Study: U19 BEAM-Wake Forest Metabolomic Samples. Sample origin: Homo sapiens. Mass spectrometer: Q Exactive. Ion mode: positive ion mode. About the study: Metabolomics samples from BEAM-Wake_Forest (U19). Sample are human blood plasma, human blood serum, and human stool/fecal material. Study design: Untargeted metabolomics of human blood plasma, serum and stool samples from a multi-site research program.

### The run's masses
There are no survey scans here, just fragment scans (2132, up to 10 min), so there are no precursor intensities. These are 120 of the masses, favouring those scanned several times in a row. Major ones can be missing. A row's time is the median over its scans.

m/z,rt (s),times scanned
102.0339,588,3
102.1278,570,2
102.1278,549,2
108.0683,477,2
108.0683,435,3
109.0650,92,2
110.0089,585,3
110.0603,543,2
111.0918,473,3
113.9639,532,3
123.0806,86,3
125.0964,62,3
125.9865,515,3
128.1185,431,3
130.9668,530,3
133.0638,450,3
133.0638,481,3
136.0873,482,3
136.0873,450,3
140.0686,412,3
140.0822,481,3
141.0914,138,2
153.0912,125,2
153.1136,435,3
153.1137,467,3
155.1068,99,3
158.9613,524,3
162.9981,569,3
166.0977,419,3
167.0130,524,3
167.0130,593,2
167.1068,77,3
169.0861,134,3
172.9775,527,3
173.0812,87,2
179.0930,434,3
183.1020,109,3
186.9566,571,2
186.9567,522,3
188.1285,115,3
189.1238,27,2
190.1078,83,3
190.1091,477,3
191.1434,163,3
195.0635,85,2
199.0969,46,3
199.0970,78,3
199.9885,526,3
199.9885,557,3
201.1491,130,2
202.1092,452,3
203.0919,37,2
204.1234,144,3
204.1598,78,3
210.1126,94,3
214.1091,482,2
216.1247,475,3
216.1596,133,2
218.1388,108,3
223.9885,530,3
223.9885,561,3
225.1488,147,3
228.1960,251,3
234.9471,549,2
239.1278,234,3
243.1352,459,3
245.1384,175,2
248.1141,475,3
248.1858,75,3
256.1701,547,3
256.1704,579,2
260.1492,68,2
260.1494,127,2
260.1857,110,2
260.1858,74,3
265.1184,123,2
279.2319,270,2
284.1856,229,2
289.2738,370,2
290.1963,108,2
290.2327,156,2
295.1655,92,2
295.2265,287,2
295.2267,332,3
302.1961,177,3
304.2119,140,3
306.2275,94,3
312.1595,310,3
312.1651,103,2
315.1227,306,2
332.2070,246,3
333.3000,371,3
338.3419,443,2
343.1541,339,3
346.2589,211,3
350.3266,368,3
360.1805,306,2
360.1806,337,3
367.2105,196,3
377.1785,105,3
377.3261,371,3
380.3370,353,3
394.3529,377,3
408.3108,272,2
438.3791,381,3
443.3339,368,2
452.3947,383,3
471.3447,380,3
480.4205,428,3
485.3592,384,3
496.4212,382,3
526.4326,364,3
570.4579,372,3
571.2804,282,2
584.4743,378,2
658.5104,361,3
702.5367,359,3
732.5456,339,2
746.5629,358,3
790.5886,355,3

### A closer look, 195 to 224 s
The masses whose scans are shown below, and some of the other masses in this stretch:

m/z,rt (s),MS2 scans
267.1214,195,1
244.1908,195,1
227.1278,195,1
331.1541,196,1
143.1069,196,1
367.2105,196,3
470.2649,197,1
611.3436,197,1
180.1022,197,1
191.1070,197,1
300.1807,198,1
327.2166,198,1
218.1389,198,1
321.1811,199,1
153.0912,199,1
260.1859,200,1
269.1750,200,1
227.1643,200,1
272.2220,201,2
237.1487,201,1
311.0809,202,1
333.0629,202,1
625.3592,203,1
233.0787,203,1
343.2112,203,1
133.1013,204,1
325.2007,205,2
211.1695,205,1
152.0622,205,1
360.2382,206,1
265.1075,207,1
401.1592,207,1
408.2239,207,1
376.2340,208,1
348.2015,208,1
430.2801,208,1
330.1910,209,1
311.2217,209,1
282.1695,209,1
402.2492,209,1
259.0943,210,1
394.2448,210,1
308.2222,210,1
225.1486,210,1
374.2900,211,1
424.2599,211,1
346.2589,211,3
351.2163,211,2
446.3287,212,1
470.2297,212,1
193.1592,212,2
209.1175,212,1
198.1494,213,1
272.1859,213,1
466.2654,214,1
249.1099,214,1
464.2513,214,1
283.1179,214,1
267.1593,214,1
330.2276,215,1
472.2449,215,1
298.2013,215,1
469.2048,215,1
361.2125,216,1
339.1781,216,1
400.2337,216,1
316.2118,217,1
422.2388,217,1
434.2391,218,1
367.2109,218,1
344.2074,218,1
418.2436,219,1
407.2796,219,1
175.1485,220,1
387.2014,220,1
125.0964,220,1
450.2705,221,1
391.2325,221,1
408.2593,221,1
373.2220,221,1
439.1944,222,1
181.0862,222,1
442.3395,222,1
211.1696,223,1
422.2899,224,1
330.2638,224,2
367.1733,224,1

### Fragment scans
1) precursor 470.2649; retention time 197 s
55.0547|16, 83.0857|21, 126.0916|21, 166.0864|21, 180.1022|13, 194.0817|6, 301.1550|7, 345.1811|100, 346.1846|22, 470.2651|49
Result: Composition C26H36N3O5+; not identified further. May be an in-source fragment.
Fragment ions:
- 470.2651 = C26H36N3O5+ precursor
- 345.1811 = C19H25N2O4+
- 301.1550 = C17H21N2O3+
- 194.0817 = C10H12NO3+
- 180.1022 = C10H14NO2+
- 166.0864 = C9H12NO2+
- 126.0916 = C7H12NO+
- 83.0857 = C6H11+
- 55.0547 = C4H7+

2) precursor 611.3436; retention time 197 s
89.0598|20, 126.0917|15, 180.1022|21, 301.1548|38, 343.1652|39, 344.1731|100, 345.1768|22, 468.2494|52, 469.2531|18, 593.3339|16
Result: C33H47N4O7+; most likely C33H46N4O7 as [M+H]+. No structure assigned.
Fragment ions:
- 593.3339 = C33H45N4O6+ (H2O lost)
- 468.2494 = C26H34N3O5+
- 344.1731 = C19H24N2O4+•
- 343.1652 = C19H23N2O4+
- 301.1548 = C17H21N2O3+
- 180.1022 = C10H14NO2+
- 126.0917 = C7H12NO+

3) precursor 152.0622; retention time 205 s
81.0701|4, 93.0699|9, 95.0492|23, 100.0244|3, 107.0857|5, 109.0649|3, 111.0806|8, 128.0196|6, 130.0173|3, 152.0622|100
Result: No annotation.

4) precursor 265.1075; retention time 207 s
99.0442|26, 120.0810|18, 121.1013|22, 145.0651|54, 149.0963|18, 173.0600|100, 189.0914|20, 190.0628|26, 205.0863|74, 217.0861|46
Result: Ranked ion formulas (unconfirmed): C14H17O5+ 0.86. Under C14H17O5+: assigned product ions: 217.0861 C13H13O3+, 205.0863 C12H13O3+, 189.0914 C12H13O2+, 173.0600 C11H9O2+, 149.0963 C10H13O+, 145.0651 C10H9O+, 121.1013 C9H13+, 99.0442 C5H7O2+. Neutral losses: C2H4O2 to 205.0863.

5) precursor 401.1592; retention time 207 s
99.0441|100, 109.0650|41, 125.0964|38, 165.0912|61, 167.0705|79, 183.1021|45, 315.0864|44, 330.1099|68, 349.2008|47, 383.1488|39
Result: Best ion formula, uncertain: C22H25O7+.
Fragment ions:
- 383.1488 = C22H23O6+ (H2O lost)
- 330.1099 = C18H18O6+•
- 315.0864 = C17H15O6+ (C5H10O lost)
- 183.1021 = C10H15O3+
- 167.0705 = C9H11O3+
- 165.0912 = C10H13O2+
- 125.0964 = C8H13O+
- 109.0650 = C7H9O+
- 99.0441 = C5H7O2+

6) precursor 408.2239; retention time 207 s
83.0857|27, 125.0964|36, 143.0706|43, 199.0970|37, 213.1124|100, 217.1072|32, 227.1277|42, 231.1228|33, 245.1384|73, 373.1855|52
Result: Best ion formula, uncertain: C18H34NO9+.
Fragment ions:
- 373.1855 = C18H29O8+ (H2O + NH3 lost)
- 245.1384 = C12H21O5+
- 231.1228 = C11H19O5+
- 227.1277 = C12H19O4+
- 217.1072 = C10H17O5+
- 213.1124 = C11H17O4+
- 199.0970 = C10H15O4+
- 143.0706 = C7H11O3+
- 125.0964 = C8H13O+
- 83.0857 = C6H11+

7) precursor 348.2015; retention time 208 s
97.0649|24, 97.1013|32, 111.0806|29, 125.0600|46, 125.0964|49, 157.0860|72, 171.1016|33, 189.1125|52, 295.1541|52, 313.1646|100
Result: Best ion formula, uncertain: C16H30NO7+.
Fragment ions:
- 313.1646 = C16H25O6+ (H2O + NH3 lost)
- 295.1541 = C16H23O5+ (2 H2O + NH3 lost)
- 189.1125 = C9H17O4+
- 171.1016 = C9H15O3+
- 157.0860 = C8H13O3+
- 125.0964 = C8H13O+
- 125.0600 = C7H9O2+
- 111.0806 = C7H11O+
- 97.1013 = C7H13+
- 97.0649 = C6H9O+

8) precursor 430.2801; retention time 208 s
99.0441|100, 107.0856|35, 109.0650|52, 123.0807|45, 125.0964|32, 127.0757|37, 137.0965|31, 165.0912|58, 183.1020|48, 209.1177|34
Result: Composition C22H40NO7+; not identified further. A better scan would help confirm this.
Fragment ions:
- 209.1177 = C12H17O3+
- 183.1020 = C10H15O3+
- 165.0912 = C10H13O2+
- 137.0965 = C9H13O+
- 127.0757 = C7H11O2+
- 125.0964 = C8H13O+
- 123.0807 = C8H11O+
- 109.0650 = C7H9O+
- 107.0856 = C8H11+
- 99.0441 = C5H7O2+

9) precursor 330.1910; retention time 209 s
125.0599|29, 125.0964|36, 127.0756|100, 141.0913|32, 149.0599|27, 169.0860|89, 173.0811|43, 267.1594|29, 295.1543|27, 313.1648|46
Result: C16H28NO6+; most likely C16H24O6 as [M+NH4]+. No structure assigned.
Fragment ions:
- 313.1648 = C16H25O6+ (NH3 lost)
- 295.1543 = C16H23O5+ (H2O + NH3 lost)
- 267.1594 = C15H23O4+ (CH5NO2 lost)
- 173.0811 = C8H13O4+
- 169.0860 = C9H13O3+
- 149.0599 = C9H9O2+
- 141.0913 = C8H13O2+
- 127.0756 = C7H11O2+
- 125.0964 = C8H13O+
- 125.0599 = C7H9O2+

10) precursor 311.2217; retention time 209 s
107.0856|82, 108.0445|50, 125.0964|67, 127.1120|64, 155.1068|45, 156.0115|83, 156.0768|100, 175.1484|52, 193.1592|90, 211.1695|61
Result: Composition C18H31O4+; not identified further.
Fragment ions:
- 211.1695 = C13H23O2+
- 193.1592 = C13H21O+
- 175.1484 = C13H19+
- 155.1068 = C9H15O2+
- 127.1120 = C8H15O+
- 125.0964 = C8H13O+
- 107.0856 = C8H11+

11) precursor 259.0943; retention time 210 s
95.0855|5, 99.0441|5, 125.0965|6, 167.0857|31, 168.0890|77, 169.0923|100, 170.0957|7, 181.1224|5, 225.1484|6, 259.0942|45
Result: Best ion formula, uncertain: C13H16NaO4+. Some main peaks are unassigned, so the spectrum may be mixed.

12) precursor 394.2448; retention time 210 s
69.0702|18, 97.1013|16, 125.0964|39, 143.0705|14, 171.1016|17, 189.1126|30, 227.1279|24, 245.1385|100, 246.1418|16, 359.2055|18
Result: Best ion formula, uncertain: C18H36NO8+. Another ion of the same compound would help confirm this.
Fragment ions:
- 245.1385 = C12H21O5+
- 189.1126 = C9H17O4+
- 171.1016 = C9H15O3+
- 143.0705 = C7H11O3+
- 125.0964 = C8H13O+
- 97.1013 = C7H13+
- 69.0702 = C5H9+

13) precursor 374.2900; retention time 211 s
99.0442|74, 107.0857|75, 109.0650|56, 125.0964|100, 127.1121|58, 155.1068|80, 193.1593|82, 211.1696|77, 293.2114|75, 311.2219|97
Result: C20H40NO5+; most likely C20H36O5 as [M+NH4]+. No structure assigned. A better scan would help confirm this.
Fragment ions:
- 311.2219 = C18H31O4+
- 293.2114 = C18H29O3+
- 211.1696 = C13H23O2+
- 193.1593 = C13H21O+
- 155.1068 = C9H15O2+
- 127.1121 = C8H15O+
- 125.0964 = C8H13O+
- 109.0650 = C7H9O+
- 107.0857 = C8H11+
- 99.0442 = C5H7O2+

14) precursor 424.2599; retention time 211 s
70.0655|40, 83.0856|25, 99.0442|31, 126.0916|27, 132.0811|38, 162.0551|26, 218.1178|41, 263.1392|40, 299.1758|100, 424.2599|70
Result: Ranked ion formulas (unconfirmed): C25H34N3O3+ 0.79. If right, neutral C25H33N3O3, [M+H]+. Under C25H34N3O3+: peaks explained: 299.1758 C18H23N2O2+, 263.1392 C14H19N2O3+, 218.1178 C13H16NO2+, 162.0551 C9H8NO2+, 132.0811 C9H10N+, 126.0916 C7H12NO+, 99.0442 C5H7O2+, 83.0856 C6H11+, 70.0655 C4H8N+.

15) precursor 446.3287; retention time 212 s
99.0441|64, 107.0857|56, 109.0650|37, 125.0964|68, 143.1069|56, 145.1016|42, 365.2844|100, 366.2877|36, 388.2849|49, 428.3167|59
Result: By mass alone: 145.1016 C11H13+, 143.1069 C8H15O2+, 125.0964 C8H13O+, 109.0650 C7H9O+, 107.0857 C8H11+, 99.0441 C5H7O2+.

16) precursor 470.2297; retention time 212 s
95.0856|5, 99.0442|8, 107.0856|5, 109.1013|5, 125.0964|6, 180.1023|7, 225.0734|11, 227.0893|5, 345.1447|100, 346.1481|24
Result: By mass alone: 125.0964 C8H13O+, 109.1013 C8H13+, 99.0442 C5H7O2+.

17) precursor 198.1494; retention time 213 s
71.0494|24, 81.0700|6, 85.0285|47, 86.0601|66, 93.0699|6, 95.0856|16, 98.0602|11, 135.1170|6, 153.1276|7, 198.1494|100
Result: Best ion formula, uncertain: C11H20NO2+.
Fragment ions:
- 198.1494 = C11H20NO2+ precursor
- 153.1276 = C10H17O+ (CH3NO lost)
- 135.1170 = C10H15+ (CH5NO2 lost)
- 98.0602 = C5H8NO+
- 95.0856 = C7H11+
- 93.0699 = C7H9+
- 86.0601 = C4H8NO+
- 85.0285 = C4H5O2+
- 81.0700 = C6H9+
- 71.0494 = C4H7O+

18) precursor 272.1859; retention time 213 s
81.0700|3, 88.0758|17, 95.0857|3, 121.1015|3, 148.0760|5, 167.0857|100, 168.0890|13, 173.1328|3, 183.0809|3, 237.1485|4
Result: Best ion formula, uncertain: C14H26NO4+. Some main peaks are unassigned, so the spectrum may be mixed.

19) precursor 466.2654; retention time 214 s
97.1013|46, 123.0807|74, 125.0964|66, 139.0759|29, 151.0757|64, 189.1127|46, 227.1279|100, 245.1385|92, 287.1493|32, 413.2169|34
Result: Best ion formula, uncertain: C21H40NO10+.
Fragment ions:
- 413.2169 = C21H33O8+ (2 H2O + NH3 lost)
- 287.1493 = C14H23O6+
- 245.1385 = C12H21O5+
- 227.1279 = C12H19O4+
- 189.1127 = C9H17O4+
- 151.0757 = C9H11O2+
- 139.0759 = C8H11O2+
- 125.0964 = C8H13O+
- 123.0807 = C8H11O+
- 97.1013 = C7H13+

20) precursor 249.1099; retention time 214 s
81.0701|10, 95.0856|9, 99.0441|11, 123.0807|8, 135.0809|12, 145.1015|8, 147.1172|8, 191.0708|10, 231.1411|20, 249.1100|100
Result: C12H18NaO4+; most likely C12H18O4 as [M+Na]+. No structure assigned. A better scan would help confirm this.
Fragment ions:
- 249.1100 = C12H18NaO4+ precursor
- 147.1172 = C11H15+
- 145.1015 = C11H13+
- 135.0809 = C9H11O+
- 123.0807 = C8H11O+
- 99.0441 = C5H7O2+
- 95.0856 = C7H11+
- 81.0701 = C6H9+

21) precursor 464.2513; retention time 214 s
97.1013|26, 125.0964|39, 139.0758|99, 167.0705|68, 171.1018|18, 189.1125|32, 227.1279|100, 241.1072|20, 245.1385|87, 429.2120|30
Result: Best ion formula, uncertain: C21H38NO10+.
Fragment ions:
- 429.2120 = C21H33O9+ (H2O + NH3 lost)
- 245.1385 = C12H21O5+
- 241.1072 = C12H17O5+
- 227.1279 = C12H19O4+
- 189.1125 = C9H17O4+
- 171.1018 = C9H15O3+
- 167.0705 = C9H11O3+
- 139.0758 = C8H11O2+
- 125.0964 = C8H13O+
- 97.1013 = C7H13+

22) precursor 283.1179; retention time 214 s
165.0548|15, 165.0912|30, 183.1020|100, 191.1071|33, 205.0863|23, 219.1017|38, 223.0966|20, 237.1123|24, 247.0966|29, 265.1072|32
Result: C14H19O6+; most likely C14H18O6 as [M+H]+. No structure assigned.
Fragment ions:
- 265.1072 = C14H17O5+ (H2O lost)
- 247.0966 = C14H15O4+ (2 H2O lost)
- 237.1123 = C13H17O4+ (CH2O2 lost)
- 223.0966 = C12H15O4+ (C2H4O2 lost)
- 219.1017 = C13H15O3+ (CH2O2 + H2O lost)
- 205.0863 = C12H13O3+ (C2H6O3 lost)
- 191.1071 = C12H15O2+ (C2H4O4 lost)
- 183.1020 = C10H15O3+
- 165.0912 = C10H13O2+
- 165.0548 = C9H9O3+
Possible structures for C14H18O6 [M+H]+ (probability):
- CC1CCC2C(=O)C(=O)OC3OC4(C)CCC1C32OO4 0.38
- CC1C(=O)OC2OC3(C)CCC4CC(=O)CC1C42OO3 0.03
- other 0.59

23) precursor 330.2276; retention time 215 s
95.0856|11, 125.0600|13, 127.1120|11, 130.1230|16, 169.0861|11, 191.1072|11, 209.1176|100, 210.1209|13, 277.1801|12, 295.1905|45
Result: C17H32NO5+; most likely C17H28O5 as [M+NH4]+. No structure assigned.
Fragment ions:
- 295.1905 = C17H27O4+ (H2O + NH3 lost)
- 277.1801 = C17H25O3+ (2 H2O + NH3 lost)
- 169.0861 = C9H13O3+
- 127.1120 = C8H15O+
- 125.0600 = C7H9O2+
- 95.0856 = C7H11+

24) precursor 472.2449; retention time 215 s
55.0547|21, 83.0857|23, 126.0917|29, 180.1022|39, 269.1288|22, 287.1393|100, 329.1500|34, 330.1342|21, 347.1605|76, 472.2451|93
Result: Best ion formula, uncertain: C25H34N3O6+.
Fragment ions:
- 472.2451 = C25H34N3O6+ precursor
- 347.1605 = C18H23N2O5+
- 330.1342 = C18H20NO5+
- 329.1500 = C18H21N2O4+
- 287.1393 = C16H19N2O3+
- 269.1288 = C16H17N2O2+
- 180.1022 = C10H14NO2+
- 126.0917 = C7H12NO+
- 83.0857 = C6H11+
- 55.0547 = C4H7+

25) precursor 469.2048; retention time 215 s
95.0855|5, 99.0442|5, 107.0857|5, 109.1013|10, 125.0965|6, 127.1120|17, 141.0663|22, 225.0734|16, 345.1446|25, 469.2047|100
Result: C21H34NaO10+; most likely C21H34O10 as [M+Na]+. No structure assigned. Another ion of the same compound would help confirm this.
Fragment ions:
- 469.2047 = C21H34NaO10+ precursor
- 225.0734 = C9H14NaO5+
- 127.1120 = C8H15O+
- 125.0965 = C8H13O+
- 109.1013 = C8H13+
- 107.0857 = C8H11+
- 99.0442 = C5H7O2+
- 95.0855 = C7H11+

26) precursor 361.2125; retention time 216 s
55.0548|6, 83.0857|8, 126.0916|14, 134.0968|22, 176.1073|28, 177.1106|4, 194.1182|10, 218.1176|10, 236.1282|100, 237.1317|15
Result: Ranked ion formulas (unconfirmed): C20H29N2O4+ 0.60. If right, neutral C20H28N2O4, [M+H]+. Under C20H29N2O4+: fragments: 236.1282 C13H18NO3+, 218.1176 C13H16NO2+, 194.1182 C11H16NO2+, 176.1073 C11H14NO+, 134.0968 C9H12N+, 126.0916 C7H12NO+, 83.0857 C6H11+, 55.0548 C4H7+.

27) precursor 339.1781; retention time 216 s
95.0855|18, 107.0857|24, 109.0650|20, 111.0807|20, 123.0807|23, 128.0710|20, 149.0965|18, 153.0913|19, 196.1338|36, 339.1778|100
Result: Best ion formula, uncertain: C16H28NaO6+. Another ion of the same compound would help confirm this.
Fragment ions:
- 339.1778 = C16H28NaO6+ precursor
- 153.0913 = C9H13O2+
- 149.0965 = C10H13O+
- 123.0807 = C8H11O+
- 111.0807 = C7H11O+
- 109.0650 = C7H9O+
- 107.0857 = C8H11+
- 95.0855 = C7H11+

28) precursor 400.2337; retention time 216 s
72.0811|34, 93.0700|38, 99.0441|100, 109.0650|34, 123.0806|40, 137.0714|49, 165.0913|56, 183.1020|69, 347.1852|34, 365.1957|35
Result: Best ion formula, uncertain: C20H34NO7+.
Fragment ions:
- 365.1957 = C20H29O6+ (H2O + NH3 lost)
- 347.1852 = C20H27O5+ (2 H2O + NH3 lost)
- 183.1020 = C10H15O3+
- 165.0913 = C10H13O2+
- 123.0806 = C8H11O+
- 109.0650 = C7H9O+
- 99.0441 = C5H7O2+
- 93.0700 = C7H9+

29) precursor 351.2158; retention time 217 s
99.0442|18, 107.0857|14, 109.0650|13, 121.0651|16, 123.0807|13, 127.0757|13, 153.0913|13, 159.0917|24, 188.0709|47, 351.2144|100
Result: By mass alone: 159.0917 C10H11N2+, 153.0913 C9H13O2+, 127.0757 C7H11O2+, 123.0807 C8H11O+, 121.0651 C8H9O+, 109.0650 C7H9O+, 107.0857 C8H11+, 99.0442 C5H7O2+. Possible markers: 159.0917 (tryptophan immonium).

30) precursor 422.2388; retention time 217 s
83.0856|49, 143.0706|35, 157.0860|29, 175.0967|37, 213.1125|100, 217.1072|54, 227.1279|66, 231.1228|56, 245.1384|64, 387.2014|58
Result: Best ion formula, uncertain: C19H36NO9+.
Fragment ions:
- 387.2014 = C19H31O8+ (H2O + NH3 lost)
- 245.1384 = C12H21O5+
- 231.1228 = C11H19O5+
- 227.1279 = C12H19O4+
- 217.1072 = C10H17O5+
- 213.1125 = C11H17O4+
- 175.0967 = C8H15O4+
- 157.0860 = C8H13O3+
- 143.0706 = C7H11O3+
- 83.0856 = C6H11+

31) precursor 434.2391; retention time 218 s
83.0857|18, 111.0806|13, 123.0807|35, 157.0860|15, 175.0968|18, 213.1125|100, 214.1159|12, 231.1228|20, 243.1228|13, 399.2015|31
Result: C20H36NO9+; most likely C20H32O9 as [M+NH4]+. No structure assigned.
Fragment ions:
- 399.2015 = C20H31O8+ (H2O + NH3 lost)
- 243.1228 = C12H19O5+
- 231.1228 = C11H19O5+
- 213.1125 = C11H17O4+
- 175.0968 = C8H15O4+
- 157.0860 = C8H13O3+
- 123.0807 = C8H11O+
- 111.0806 = C7H11O+
- 83.0857 = C6H11+

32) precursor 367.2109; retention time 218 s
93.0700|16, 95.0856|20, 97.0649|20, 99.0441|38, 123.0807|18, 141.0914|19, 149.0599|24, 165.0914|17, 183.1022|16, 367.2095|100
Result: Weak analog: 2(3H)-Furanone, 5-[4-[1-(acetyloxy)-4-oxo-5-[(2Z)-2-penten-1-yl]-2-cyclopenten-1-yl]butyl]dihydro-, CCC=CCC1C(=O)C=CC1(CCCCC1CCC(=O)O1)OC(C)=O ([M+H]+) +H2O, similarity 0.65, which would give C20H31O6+. Ranked ion formulas (unconfirmed): C20H31O6+ 0.79. Under C20H31O6+: fragment formulas: 183.1022 C10H15O3+, 165.0914 C10H13O2+, 149.0599 C9H9O2+, 141.0914 C8H13O2+, 123.0807 C8H11O+, 99.0441 C5H7O2+, 97.0649 C6H9O+, 95.0856 C7H11+, 93.0700 C7H9+.

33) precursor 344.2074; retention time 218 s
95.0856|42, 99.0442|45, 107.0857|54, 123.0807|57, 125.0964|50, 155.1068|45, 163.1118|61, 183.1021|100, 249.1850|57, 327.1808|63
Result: C17H30NO6+; most likely C17H26O6 as [M+NH4]+. No structure assigned.
Fragment ions:
- 327.1808 = C17H27O6+ (NH3 lost)
- 249.1850 = C16H25O2+ (CH5NO4 lost)
- 183.1021 = C10H15O3+
- 163.1118 = C11H15O+
- 155.1068 = C9H15O2+
- 125.0964 = C8H13O+
- 123.0807 = C8H11O+
- 107.0857 = C8H11+
- 99.0442 = C5H7O2+
- 95.0856 = C7H11+

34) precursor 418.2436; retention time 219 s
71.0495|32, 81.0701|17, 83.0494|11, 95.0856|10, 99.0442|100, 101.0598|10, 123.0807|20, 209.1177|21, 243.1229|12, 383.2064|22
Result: C20H36NO8+; most likely C20H32O8 as [M+NH4]+. No structure assigned.
Fragment ions:
- 383.2064 = C20H31O7+ (H2O + NH3 lost)
- 243.1229 = C12H19O5+
- 209.1177 = C12H17O3+
- 123.0807 = C8H11O+
- 101.0598 = C5H9O2+
- 99.0442 = C5H7O2+
- 95.0856 = C7H11+
- 83.0494 = C5H7O+
- 81.0701 = C6H9+
- 71.0495 = C4H7O+

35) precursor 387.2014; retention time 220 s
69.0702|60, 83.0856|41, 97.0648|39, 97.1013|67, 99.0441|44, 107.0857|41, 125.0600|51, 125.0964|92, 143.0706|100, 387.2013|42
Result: Best ion formula, uncertain: C19H31O8+. The call may need more than this one scan.
Fragment ions:
- 387.2013 = C19H31O8+ precursor
- 143.0706 = C7H11O3+
- 125.0964 = C8H13O+
- 125.0600 = C7H9O2+
- 107.0857 = C8H11+
- 99.0441 = C5H7O2+
- 97.1013 = C7H13+
- 97.0648 = C6H9O+
- 83.0856 = C6H11+
- 69.0702 = C5H9+

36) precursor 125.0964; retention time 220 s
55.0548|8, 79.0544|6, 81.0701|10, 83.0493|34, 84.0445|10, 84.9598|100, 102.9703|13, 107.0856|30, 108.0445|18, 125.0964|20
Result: C8H13O+; most likely C8H12O as [M+H]+. No structure assigned.

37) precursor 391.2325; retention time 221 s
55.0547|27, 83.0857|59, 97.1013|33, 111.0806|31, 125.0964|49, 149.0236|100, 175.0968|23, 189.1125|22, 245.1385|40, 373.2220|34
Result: Best ion formula, uncertain: C19H35O8+.
Fragment ions:
- 373.2220 = C19H33O7+ (H2O lost)
- 245.1385 = C12H21O5+
- 189.1125 = C9H17O4+
- 175.0968 = C8H15O4+
- 149.0236 = C8H5O3+
- 125.0964 = C8H13O+
- 111.0806 = C7H11O+
- 97.1013 = C7H13+
- 83.0857 = C6H11+
- 55.0547 = C4H7+

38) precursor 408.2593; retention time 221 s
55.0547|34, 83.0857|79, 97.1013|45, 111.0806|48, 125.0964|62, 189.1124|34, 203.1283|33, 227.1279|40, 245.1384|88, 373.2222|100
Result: C19H38NO8+; most likely C19H34O8 as [M+NH4]+. No structure assigned.
Fragment ions:
- 373.2222 = C19H33O7+ (H2O + NH3 lost)
- 245.1384 = C12H21O5+
- 203.1283 = C10H19O4+
- 189.1124 = C9H17O4+
- 125.0964 = C8H13O+
- 111.0806 = C7H11O+
- 97.1013 = C7H13+
- 83.0857 = C6H11+
- 55.0547 = C4H7+

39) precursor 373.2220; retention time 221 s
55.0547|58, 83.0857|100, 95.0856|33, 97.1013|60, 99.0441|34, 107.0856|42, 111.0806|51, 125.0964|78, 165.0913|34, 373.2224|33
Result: Elutes with scan 38, and the two masses fit one molecule, C19H34O8, as [M+NH4]+ there and [M+H-H2O]+ here. That would make the ion C19H33O7+.
Fragment ions:
- 373.2224 = C19H33O7+ precursor
- 165.0913 = C10H13O2+
- 125.0964 = C8H13O+
- 111.0806 = C7H11O+
- 107.0856 = C8H11+
- 99.0441 = C5H7O2+
- 97.1013 = C7H13+
- 95.0856 = C7H11+
- 83.0857 = C6H11+
- 55.0547 = C4H7+

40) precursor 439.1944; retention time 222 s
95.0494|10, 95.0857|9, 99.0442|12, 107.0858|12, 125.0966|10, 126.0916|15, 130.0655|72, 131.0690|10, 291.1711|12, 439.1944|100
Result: Appears at about the same time as scan 31, and the two masses fit one molecule, C20H32O9, as [M+NH4]+ there and [M+Na]+ here. That would make the ion C20H32NaO9+.

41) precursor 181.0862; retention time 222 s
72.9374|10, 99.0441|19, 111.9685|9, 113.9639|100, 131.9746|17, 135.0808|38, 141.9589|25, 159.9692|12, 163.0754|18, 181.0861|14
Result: Composition C10H13O3+; not identified further. Some main peaks are unassigned, so the spectrum may be mixed.

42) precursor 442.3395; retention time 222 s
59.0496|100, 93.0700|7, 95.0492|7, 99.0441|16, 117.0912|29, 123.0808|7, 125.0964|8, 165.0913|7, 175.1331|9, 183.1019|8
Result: Tentatively PPG (7), CC(O)COC(C)COC(C)COC(C)COC(C)COC(C)COC(C)CO (C21H44O8, [M+NH4]+). Likely class: Organooxygen compounds.
Fragment ions:
- 183.1019 = C10H15O3+
- 175.1331 = C9H19O3+
- 165.0913 = C10H13O2+
- 125.0964 = C8H13O+
- 123.0808 = C8H11O+
- 117.0912 = C6H13O2+
- 99.0441 = C5H7O2+
- 95.0492 = C6H7O+
- 93.0700 = C7H9+
- 59.0496 = C3H7O+
Possible structures for C21H44O8 [M+NH4]+ (probability):
- PPG (7), CC(O)COC(C)COC(C)COC(C)COC(C)COC(C)COC(C)CO 0.69
- CC(O)COCC(C)OCC(C)OCC(C)OCC(C)OCC(C)OCC(C)O 0.05
- other 0.26

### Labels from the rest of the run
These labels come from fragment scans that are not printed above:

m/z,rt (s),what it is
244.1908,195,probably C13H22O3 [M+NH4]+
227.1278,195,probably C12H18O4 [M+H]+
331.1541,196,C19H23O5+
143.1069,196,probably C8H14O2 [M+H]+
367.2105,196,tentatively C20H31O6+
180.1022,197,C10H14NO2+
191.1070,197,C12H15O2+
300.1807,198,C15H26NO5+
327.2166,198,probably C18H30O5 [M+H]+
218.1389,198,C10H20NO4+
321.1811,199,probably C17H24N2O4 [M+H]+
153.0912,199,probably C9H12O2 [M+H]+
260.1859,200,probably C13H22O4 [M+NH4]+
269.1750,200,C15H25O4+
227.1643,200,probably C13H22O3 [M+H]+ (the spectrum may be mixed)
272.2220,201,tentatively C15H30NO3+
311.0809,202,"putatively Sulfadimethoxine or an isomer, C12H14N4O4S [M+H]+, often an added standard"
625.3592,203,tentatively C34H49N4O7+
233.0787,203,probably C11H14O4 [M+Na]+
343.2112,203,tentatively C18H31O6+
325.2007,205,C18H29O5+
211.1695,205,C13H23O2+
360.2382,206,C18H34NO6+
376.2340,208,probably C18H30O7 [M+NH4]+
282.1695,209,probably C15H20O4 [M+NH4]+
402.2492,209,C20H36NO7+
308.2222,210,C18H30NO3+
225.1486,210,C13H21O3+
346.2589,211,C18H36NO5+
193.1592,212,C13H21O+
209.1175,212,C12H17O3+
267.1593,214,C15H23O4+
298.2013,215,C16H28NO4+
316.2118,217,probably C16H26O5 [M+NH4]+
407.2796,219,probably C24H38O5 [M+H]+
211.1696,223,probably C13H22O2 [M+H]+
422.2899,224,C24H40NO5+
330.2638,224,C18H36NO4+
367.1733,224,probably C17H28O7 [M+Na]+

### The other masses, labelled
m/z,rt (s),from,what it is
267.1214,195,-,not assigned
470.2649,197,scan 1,probably C26H36N3O5+
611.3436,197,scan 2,probably C33H46N4O7 [M+H]+
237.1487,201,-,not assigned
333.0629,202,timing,"probably [M+Na]+ of the molecule that gives 311.0809 (putatively Sulfadimethoxine or an isomer), often an added standard"
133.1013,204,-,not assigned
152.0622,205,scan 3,not assigned
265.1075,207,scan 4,not assigned
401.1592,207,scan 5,tentatively C22H25O7+
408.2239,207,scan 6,tentatively C18H34NO9+
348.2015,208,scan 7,tentatively C16H30NO7+
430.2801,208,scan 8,probably C22H40NO7+
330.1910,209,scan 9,probably C16H24O6 [M+NH4]+
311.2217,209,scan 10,C18H31O4+
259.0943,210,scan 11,tentatively C13H16NaO4+ (the spectrum may be mixed)
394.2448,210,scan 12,tentatively C18H36NO8+
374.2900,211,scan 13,probably C20H36O5 [M+NH4]+
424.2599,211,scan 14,not assigned
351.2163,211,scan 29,not assigned
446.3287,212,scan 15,not assigned
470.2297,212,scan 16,not assigned
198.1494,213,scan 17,tentatively C11H20NO2+
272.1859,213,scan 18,tentatively C14H26NO4+ (the spectrum may be mixed)
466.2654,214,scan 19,tentatively C21H40NO10+
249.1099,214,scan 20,probably C12H18O4 [M+Na]+
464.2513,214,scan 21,tentatively C21H38NO10+
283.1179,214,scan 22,probably C14H18O6 [M+H]+
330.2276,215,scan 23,probably C17H28O5 [M+NH4]+
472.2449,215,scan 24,tentatively C25H34N3O6+
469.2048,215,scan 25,probably C21H34O10 [M+Na]+
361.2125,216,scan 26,not assigned
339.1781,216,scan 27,tentatively C16H28NaO6+
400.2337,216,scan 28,tentatively C20H34NO7+
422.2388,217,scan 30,tentatively C19H36NO9+
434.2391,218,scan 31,probably C20H32O9 [M+NH4]+
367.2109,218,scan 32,not assigned
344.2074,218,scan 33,probably C17H26O6 [M+NH4]+
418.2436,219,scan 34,probably C20H32O8 [M+NH4]+
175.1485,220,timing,probably [M+H-2H2O]+ of the molecule that gives 211.1696 (C13H22O2)
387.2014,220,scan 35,tentatively C19H31O8+
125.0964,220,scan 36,probably C8H12O [M+H]+
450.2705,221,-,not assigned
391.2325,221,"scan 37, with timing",probably [M+H]+ of the molecule that gives 408.2593 (C19H34O8)
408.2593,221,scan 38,probably C19H34O8 [M+NH4]+
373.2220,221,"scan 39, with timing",probably [M+H-H2O]+ of the molecule that gives 408.2593 (C19H34O8)
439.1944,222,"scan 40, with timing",probably [M+Na]+ of the molecule that gives 434.2391 (C20H32O9)
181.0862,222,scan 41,probably C10H13O3+ (the spectrum may be mixed)
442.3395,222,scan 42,"tentatively PPG (7), C21H44O8 [M+NH4]+, usually a lab contaminant"

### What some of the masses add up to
- At 202 s, 2 masses probably come from one molecule, putatively Sulfadimethoxine or an isomer (C12H14N4O4S), often an added standard: 311.0809 [M+H]+ and 333.0629 [M+Na]+.
- At 218 s, 2 masses probably come from one molecule, C20H32O9: 434.2391 [M+NH4]+ and 439.1944 [M+Na]+.
- At 221 s, 3 masses probably come from one molecule, C19H34O8: 408.2593 [M+NH4]+, 391.2325 [M+H]+ and 373.2220 [M+H-H2O]+.
- At 223 s, 2 masses probably come from one molecule, C13H22O2: 211.1696 [M+H]+ and 175.1485 [M+H-2H2O]+.